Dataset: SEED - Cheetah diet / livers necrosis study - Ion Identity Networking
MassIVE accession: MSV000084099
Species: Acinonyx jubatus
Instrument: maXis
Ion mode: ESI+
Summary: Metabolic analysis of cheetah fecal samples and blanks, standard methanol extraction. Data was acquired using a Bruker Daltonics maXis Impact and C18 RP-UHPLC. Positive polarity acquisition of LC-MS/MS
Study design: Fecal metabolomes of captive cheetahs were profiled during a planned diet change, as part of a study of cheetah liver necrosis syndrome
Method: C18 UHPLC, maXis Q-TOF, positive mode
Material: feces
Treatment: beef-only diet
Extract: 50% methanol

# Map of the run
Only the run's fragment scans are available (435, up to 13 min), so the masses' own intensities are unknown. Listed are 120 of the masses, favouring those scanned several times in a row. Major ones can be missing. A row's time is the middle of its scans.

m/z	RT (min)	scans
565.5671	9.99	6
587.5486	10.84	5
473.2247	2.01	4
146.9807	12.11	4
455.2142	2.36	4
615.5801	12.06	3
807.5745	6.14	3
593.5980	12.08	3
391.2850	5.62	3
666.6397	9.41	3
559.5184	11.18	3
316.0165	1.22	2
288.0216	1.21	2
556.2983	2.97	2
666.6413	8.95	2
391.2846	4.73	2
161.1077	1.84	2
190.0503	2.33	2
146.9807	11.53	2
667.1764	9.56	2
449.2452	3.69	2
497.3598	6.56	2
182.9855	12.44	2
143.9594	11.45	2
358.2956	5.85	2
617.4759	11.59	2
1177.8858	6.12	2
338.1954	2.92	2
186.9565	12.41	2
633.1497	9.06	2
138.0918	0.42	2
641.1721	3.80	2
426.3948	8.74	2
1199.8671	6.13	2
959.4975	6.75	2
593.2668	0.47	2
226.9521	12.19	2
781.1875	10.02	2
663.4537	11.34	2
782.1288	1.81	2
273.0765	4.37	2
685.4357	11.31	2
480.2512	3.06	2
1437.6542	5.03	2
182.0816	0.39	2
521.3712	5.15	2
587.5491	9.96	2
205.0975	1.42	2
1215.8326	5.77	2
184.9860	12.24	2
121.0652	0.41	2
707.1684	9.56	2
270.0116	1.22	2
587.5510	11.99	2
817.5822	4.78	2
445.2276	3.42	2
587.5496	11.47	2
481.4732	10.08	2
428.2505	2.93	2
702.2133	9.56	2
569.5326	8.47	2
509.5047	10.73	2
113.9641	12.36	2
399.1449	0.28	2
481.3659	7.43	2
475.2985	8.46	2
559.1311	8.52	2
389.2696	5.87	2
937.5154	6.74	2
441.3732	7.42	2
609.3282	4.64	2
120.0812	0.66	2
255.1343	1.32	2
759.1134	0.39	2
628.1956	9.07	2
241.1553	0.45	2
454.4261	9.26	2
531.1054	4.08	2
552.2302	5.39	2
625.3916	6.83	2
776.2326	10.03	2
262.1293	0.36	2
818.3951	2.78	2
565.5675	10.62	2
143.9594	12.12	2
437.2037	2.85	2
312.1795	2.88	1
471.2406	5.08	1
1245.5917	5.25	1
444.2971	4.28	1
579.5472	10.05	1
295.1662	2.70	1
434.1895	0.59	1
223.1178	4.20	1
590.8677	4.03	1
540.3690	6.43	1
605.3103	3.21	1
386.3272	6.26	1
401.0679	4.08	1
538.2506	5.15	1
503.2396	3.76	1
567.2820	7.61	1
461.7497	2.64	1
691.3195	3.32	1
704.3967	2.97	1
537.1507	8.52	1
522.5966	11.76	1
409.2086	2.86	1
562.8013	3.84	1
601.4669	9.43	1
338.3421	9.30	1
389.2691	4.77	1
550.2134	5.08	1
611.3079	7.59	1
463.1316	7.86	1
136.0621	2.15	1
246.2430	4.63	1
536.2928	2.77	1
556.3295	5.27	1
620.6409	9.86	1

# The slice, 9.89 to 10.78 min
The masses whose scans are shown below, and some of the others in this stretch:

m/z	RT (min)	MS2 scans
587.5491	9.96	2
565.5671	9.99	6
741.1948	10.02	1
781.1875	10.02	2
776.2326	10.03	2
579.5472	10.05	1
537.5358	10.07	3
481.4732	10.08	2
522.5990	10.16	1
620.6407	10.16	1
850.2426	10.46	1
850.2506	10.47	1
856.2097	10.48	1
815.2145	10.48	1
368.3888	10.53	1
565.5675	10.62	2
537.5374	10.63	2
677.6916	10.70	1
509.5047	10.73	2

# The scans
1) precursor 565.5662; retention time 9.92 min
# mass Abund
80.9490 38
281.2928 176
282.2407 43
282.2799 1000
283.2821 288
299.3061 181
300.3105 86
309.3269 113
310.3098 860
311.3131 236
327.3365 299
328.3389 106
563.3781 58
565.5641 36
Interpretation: Best ion formula, uncertain: C36H73N2O2+. This spectrum alone may not be enough to confirm it.

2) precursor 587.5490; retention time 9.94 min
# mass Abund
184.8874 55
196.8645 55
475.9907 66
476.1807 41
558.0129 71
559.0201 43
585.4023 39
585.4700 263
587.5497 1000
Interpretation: Composition C36H72N2NaO2+; not identified further. Another ion of the same compound would help confirm this.

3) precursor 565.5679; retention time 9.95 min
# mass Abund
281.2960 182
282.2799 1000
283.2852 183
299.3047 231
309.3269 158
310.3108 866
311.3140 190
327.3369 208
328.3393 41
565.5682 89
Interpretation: Likely N-[2-(hexadecanoylamino)ethyl]octadecanamide, CCCCCCCCCCCCCCCCCC(=O)NCCNC(=O)CCCCCCCCCCCCCCC or a close isomer (C36H72N2O2, [M+H]+).
Fragment ions:
565.5682 = C36H73N2O2+ precursor
327.3369 = C20H43N2O+
310.3108 = C20H40NO+
309.3269 = C20H41N2+
282.2799 = C18H36NO+
281.2960 = C18H37N2+

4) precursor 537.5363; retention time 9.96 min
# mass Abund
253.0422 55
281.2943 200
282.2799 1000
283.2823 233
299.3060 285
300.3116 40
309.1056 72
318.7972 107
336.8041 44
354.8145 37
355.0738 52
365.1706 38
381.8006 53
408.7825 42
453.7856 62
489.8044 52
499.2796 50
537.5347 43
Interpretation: Tentatively N-[2-(hexadecanoylamino)ethyl]hexadecanamide, CCCCCCCCCCCCCCCC(=O)NCCNC(=O)CCCCCCCCCCCCCCC or a related isomer (C34H68N2O2, [M+H]+).
Fragment ions:
537.5347 = C34H69N2O2+ precursor
299.3060 = C18H39N2O+
282.2799 = C18H36NO+

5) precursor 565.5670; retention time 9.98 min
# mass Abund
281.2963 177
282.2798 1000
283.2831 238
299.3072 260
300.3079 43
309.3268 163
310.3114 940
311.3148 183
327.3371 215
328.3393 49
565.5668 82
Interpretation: Likely N-[2-(hexadecanoylamino)ethyl]octadecanamide, CCCCCCCCCCCCCCCCCC(=O)NCCNC(=O)CCCCCCCCCCCCCCC or a close isomer (C36H72N2O2, [M+H]+). Class: Fatty Acyls.
Fragment ions:
565.5668 = C36H73N2O2+ precursor
327.3371 = C20H43N2O+
310.3114 = C20H40NO+
309.3268 = C20H41N2+
299.3072 = C18H39N2O+
282.2798 = C18H36NO+
281.2963 = C18H37N2+

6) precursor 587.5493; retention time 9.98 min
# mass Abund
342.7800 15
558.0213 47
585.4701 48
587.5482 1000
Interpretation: Elutes with scan 3, and the two masses fit one molecule, C36H72N2O2, as [M+H]+ there and [M+Na]+ here. That would make the ion C36H72N2NaO2+.

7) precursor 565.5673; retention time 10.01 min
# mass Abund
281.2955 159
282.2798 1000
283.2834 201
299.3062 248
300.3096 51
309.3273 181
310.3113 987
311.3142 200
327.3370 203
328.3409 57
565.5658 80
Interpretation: Likely N-[2-(hexadecanoylamino)ethyl]octadecanamide, CCCCCCCCCCCCCCCCCC(=O)NCCNC(=O)CCCCCCCCCCCCCCC or a close isomer (C36H72N2O2, [M+H]+). Class: Fatty Acyls.
Fragment ions:
565.5658 = C36H73N2O2+ precursor
327.3370 = C20H43N2O+
310.3113 = C20H40NO+
309.3273 = C20H41N2+
299.3062 = C18H39N2O+
282.2798 = C18H36NO+
281.2955 = C18H37N2+

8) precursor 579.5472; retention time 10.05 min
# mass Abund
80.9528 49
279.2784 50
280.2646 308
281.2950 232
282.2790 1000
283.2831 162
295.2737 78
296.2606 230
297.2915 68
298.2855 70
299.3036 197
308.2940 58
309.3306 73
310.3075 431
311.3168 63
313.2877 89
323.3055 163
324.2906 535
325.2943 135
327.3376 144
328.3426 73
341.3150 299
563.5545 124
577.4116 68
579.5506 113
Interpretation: C36H71N2O3+; most likely C36H70N2O3 as [M+H]+. No structure assigned.
Candidates for C36H70N2O3 [M+H]+, with the chance of each:
CCCCCCCCCCCCCCCC(=O)NCCN(C(C)=O)C(=O)CCCCCCCCCCCCCCC (in silico): 13%
CCCCCCCCCCCCCCCC(=O)N(CCNC(C)=O)C(=O)CCCCCCCCCCCCCCC (in silico): 3%
other: 84%
Fragment ions:
579.5506 = C36H71N2O3+ precursor
327.3376 = C20H43N2O+
324.2906 = C20H38NO2+
323.3055 = C20H39N2O+
297.2915 = C18H37N2O+
296.2606 = C18H34NO2+
282.2790 = C18H36NO+
281.2950 = C18H37N2+
280.2646 = C18H34NO+

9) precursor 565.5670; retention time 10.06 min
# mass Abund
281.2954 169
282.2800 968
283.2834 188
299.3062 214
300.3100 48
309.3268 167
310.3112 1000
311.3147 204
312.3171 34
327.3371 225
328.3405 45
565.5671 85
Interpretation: Likely N-[2-(hexadecanoylamino)ethyl]octadecanamide, CCCCCCCCCCCCCCCCCC(=O)NCCNC(=O)CCCCCCCCCCCCCCC or a close isomer (C36H72N2O2, [M+H]+). Class: Fatty Acyls.
Fragment ions:
565.5671 = C36H73N2O2+ precursor
327.3371 = C20H43N2O+
310.3112 = C20H40NO+
309.3268 = C20H41N2+
299.3062 = C18H39N2O+
282.2800 = C18H36NO+
281.2954 = C18H37N2+

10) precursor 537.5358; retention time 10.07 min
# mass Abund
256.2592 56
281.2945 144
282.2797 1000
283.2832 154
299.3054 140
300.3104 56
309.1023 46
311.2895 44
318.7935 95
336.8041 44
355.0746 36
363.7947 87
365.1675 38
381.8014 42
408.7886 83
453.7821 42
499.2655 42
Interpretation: Tentatively N-[2-(hexadecanoylamino)ethyl]hexadecanamide, CCCCCCCCCCCCCCCC(=O)NCCNC(=O)CCCCCCCCCCCCCCC or a related isomer (C34H68N2O2, [M+H]+). Class: Fatty Acyls.
Fragment ions:
299.3054 = C18H39N2O+
282.2797 = C18H36NO+

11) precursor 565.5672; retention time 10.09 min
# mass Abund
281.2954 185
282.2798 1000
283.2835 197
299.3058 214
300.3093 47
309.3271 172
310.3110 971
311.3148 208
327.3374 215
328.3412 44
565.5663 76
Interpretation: Likely N-[2-(hexadecanoylamino)ethyl]octadecanamide, CCCCCCCCCCCCCCCCCC(=O)NCCNC(=O)CCCCCCCCCCCCCCC or a close isomer (C36H72N2O2, [M+H]+). Class: Fatty Acyls.
Fragment ions:
565.5663 = C36H73N2O2+ precursor
327.3374 = C20H43N2O+
310.3110 = C20H40NO+
309.3271 = C20H41N2+
299.3058 = C18H39N2O+
282.2798 = C18H36NO+
281.2954 = C18H37N2+

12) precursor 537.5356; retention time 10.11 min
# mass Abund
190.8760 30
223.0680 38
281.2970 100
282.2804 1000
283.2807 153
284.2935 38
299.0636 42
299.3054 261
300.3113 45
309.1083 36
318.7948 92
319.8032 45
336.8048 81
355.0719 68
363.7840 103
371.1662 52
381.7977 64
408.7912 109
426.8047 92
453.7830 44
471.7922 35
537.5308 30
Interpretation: Tentatively N-[2-(hexadecanoylamino)ethyl]hexadecanamide, CCCCCCCCCCCCCCCC(=O)NCCNC(=O)CCCCCCCCCCCCCCC or a related isomer (C34H68N2O2, [M+H]+). Class: Fatty Acyls.
Fragment ions:
537.5308 = C34H69N2O2+ precursor
299.3054 = C18H39N2O+
282.2804 = C18H36NO+
281.2970 = C18H37N2+

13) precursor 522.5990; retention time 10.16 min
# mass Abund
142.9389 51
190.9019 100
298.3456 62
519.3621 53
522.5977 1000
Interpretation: Best ion formula, uncertain: C36H76N+.

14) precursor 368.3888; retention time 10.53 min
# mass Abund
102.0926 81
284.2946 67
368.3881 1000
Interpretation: Composition C24H50NO+; not identified further.
Fragment ions:
368.3881 = C24H50NO+ precursor
284.2946 = C18H38NO+ (loss of C6H12)
102.0926 = C5H12NO+

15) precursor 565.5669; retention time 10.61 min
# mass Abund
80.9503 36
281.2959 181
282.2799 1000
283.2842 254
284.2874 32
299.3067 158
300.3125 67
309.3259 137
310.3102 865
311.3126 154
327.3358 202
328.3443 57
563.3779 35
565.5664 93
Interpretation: Likely N-[2-(hexadecanoylamino)ethyl]octadecanamide, CCCCCCCCCCCCCCCCCC(=O)NCCNC(=O)CCCCCCCCCCCCCCC or a close isomer (C36H72N2O2, [M+H]+). Class: Fatty Acyls.
Fragment ions:
565.5664 = C36H73N2O2+ precursor
310.3102 = C20H40NO+
309.3259 = C20H41N2+
299.3067 = C18H39N2O+
282.2799 = C18H36NO+
281.2959 = C18H37N2+

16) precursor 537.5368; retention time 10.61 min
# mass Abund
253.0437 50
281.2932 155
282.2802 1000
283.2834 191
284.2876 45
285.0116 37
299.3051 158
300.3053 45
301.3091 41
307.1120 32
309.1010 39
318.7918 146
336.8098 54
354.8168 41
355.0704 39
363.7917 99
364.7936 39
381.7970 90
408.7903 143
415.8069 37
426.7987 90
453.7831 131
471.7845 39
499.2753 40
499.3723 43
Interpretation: Tentatively N-[2-(hexadecanoylamino)ethyl]hexadecanamide, CCCCCCCCCCCCCCCC(=O)NCCNC(=O)CCCCCCCCCCCCCCC or a related isomer (C34H68N2O2, [M+H]+).
Fragment ions:
299.3051 = C18H39N2O+
282.2802 = C18H36NO+

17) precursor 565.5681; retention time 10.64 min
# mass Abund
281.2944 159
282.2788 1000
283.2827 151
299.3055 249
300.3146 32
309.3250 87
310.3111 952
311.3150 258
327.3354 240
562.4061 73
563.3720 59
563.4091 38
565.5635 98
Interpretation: Best ion formula, uncertain: C36H73N2O2+. This spectrum alone may not be enough to confirm it.
Candidates for C36H72N2O2 [M+H]+, with the chance of each:
N-[2-(hexadecanoylamino)ethyl]octadecanamide, CCCCCCCCCCCCCCCCCC(=O)NCCNC(=O)CCCCCCCCCCCCCCC: 11%
CCCCCCCCCCCCCCCC(=O)NCCN(CC)C(=O)CCCCCCCCCCCCCCC (in silico): 5%
other: 84%
Fragment ions:
565.5635 = C36H73N2O2+ precursor
310.3111 = C20H40NO+
299.3055 = C18H39N2O+
282.2788 = C18H36NO+

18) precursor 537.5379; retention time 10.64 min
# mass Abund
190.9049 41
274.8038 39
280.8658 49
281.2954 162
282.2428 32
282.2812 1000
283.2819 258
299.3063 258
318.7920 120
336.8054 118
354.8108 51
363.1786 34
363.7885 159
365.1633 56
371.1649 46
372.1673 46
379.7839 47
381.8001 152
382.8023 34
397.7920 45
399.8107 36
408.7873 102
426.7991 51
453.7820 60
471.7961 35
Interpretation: Tentatively N-[2-(hexadecanoylamino)ethyl]hexadecanamide, CCCCCCCCCCCCCCCC(=O)NCCNC(=O)CCCCCCCCCCCCCCC or a related isomer (C34H68N2O2, [M+H]+). Class: Fatty Acyls.
Fragment ions:
299.3063 = C18H39N2O+
282.2812 = C18H36NO+
281.2954 = C18H37N2+

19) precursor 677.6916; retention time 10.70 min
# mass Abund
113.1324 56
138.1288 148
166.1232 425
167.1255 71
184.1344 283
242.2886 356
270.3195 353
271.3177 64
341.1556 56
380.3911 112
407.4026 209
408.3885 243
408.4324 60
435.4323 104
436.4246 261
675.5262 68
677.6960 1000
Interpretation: By mass alone: 166.1232 C10H16NO+, 138.1288 C9H16N+, 113.1324 C8H17+.

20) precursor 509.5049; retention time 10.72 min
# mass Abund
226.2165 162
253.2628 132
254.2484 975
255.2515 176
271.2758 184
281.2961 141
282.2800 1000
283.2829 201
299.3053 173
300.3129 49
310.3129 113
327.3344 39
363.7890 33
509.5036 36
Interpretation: Tentatively N-[2-(tetradecanoylamino)ethyl]hexadecanamide, CCCCCCCCCCCCCCCC(=O)NCCNC(=O)CCCCCCCCCCCCC or a related isomer (C32H64N2O2, [M+H]+).
Fragment ions:
509.5036 = C32H65N2O2+ precursor
299.3053 = C18H39N2O+
282.2800 = C18H36NO+
281.2961 = C18H37N2+
271.2758 = C16H35N2O+
254.2484 = C16H32NO+
226.2165 = C14H28NO+

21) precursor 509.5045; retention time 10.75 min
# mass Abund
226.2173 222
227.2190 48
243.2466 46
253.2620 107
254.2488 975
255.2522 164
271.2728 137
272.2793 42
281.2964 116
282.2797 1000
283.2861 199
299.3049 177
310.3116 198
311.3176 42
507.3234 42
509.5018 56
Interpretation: Likely N-[2-(tetradecanoylamino)ethyl]hexadecanamide, CCCCCCCCCCCCCCCC(=O)NCCNC(=O)CCCCCCCCCCCCC or a close isomer (C32H64N2O2, [M+H]+). This scan alone may not settle the call.
Fragment ions:
509.5018 = C32H65N2O2+ precursor
310.3116 = C20H40NO+
282.2797 = C18H36NO+
281.2964 = C18H37N2+
254.2488 = C16H32NO+
226.2173 = C14H28NO+

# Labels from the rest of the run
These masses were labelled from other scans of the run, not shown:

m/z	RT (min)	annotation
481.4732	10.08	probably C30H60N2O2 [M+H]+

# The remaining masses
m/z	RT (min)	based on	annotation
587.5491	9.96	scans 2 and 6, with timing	probably [M+Na]+ of the molecule that gives 565.5671 (likely N-[2-(hexadecanoylamino)ethyl]octadecanamide or an isomer), usually a lab contaminant
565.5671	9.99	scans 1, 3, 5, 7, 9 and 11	likely N-[2-(hexadecanoylamino)ethyl]octadecanamide or an isomer, C36H72N2O2 [M+H]+, usually a lab contaminant
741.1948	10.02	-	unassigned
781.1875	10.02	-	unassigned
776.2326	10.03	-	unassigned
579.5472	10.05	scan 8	probably C36H70N2O3 [M+H]+
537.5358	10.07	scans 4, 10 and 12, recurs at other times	tentatively N-[2-(hexadecanoylamino)ethyl]hexadecanamide or an isomer, C34H68N2O2 [M+H]+, usually a lab contaminant (perhaps background, or a peak's tail)
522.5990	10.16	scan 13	tentatively C36H76N+
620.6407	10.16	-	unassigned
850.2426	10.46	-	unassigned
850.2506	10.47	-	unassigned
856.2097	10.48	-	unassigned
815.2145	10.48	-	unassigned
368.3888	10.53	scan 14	C24H50NO+
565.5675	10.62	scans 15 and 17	likely N-[2-(hexadecanoylamino)ethyl]octadecanamide or an isomer, C36H72N2O2 [M+H]+, usually a lab contaminant
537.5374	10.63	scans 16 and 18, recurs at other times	tentatively N-[2-(hexadecanoylamino)ethyl]hexadecanamide or an isomer, C34H68N2O2 [M+H]+, usually a lab contaminant (perhaps background, or a peak's tail)
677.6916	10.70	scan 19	unassigned
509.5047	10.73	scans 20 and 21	likely N-[2-(tetradecanoylamino)ethyl]hexadecanamide or an isomer, C32H64N2O2 [M+H]+, usually a lab contaminant

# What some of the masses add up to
- At 9.99 min, 2 masses probably come from one molecule, likely N-[2-(hexadecanoylamino)ethyl]octadecanamide or an isomer (C36H72N2O2), usually a lab contaminant: 565.5671 [M+H]+ and 587.5491 [M+Na]+.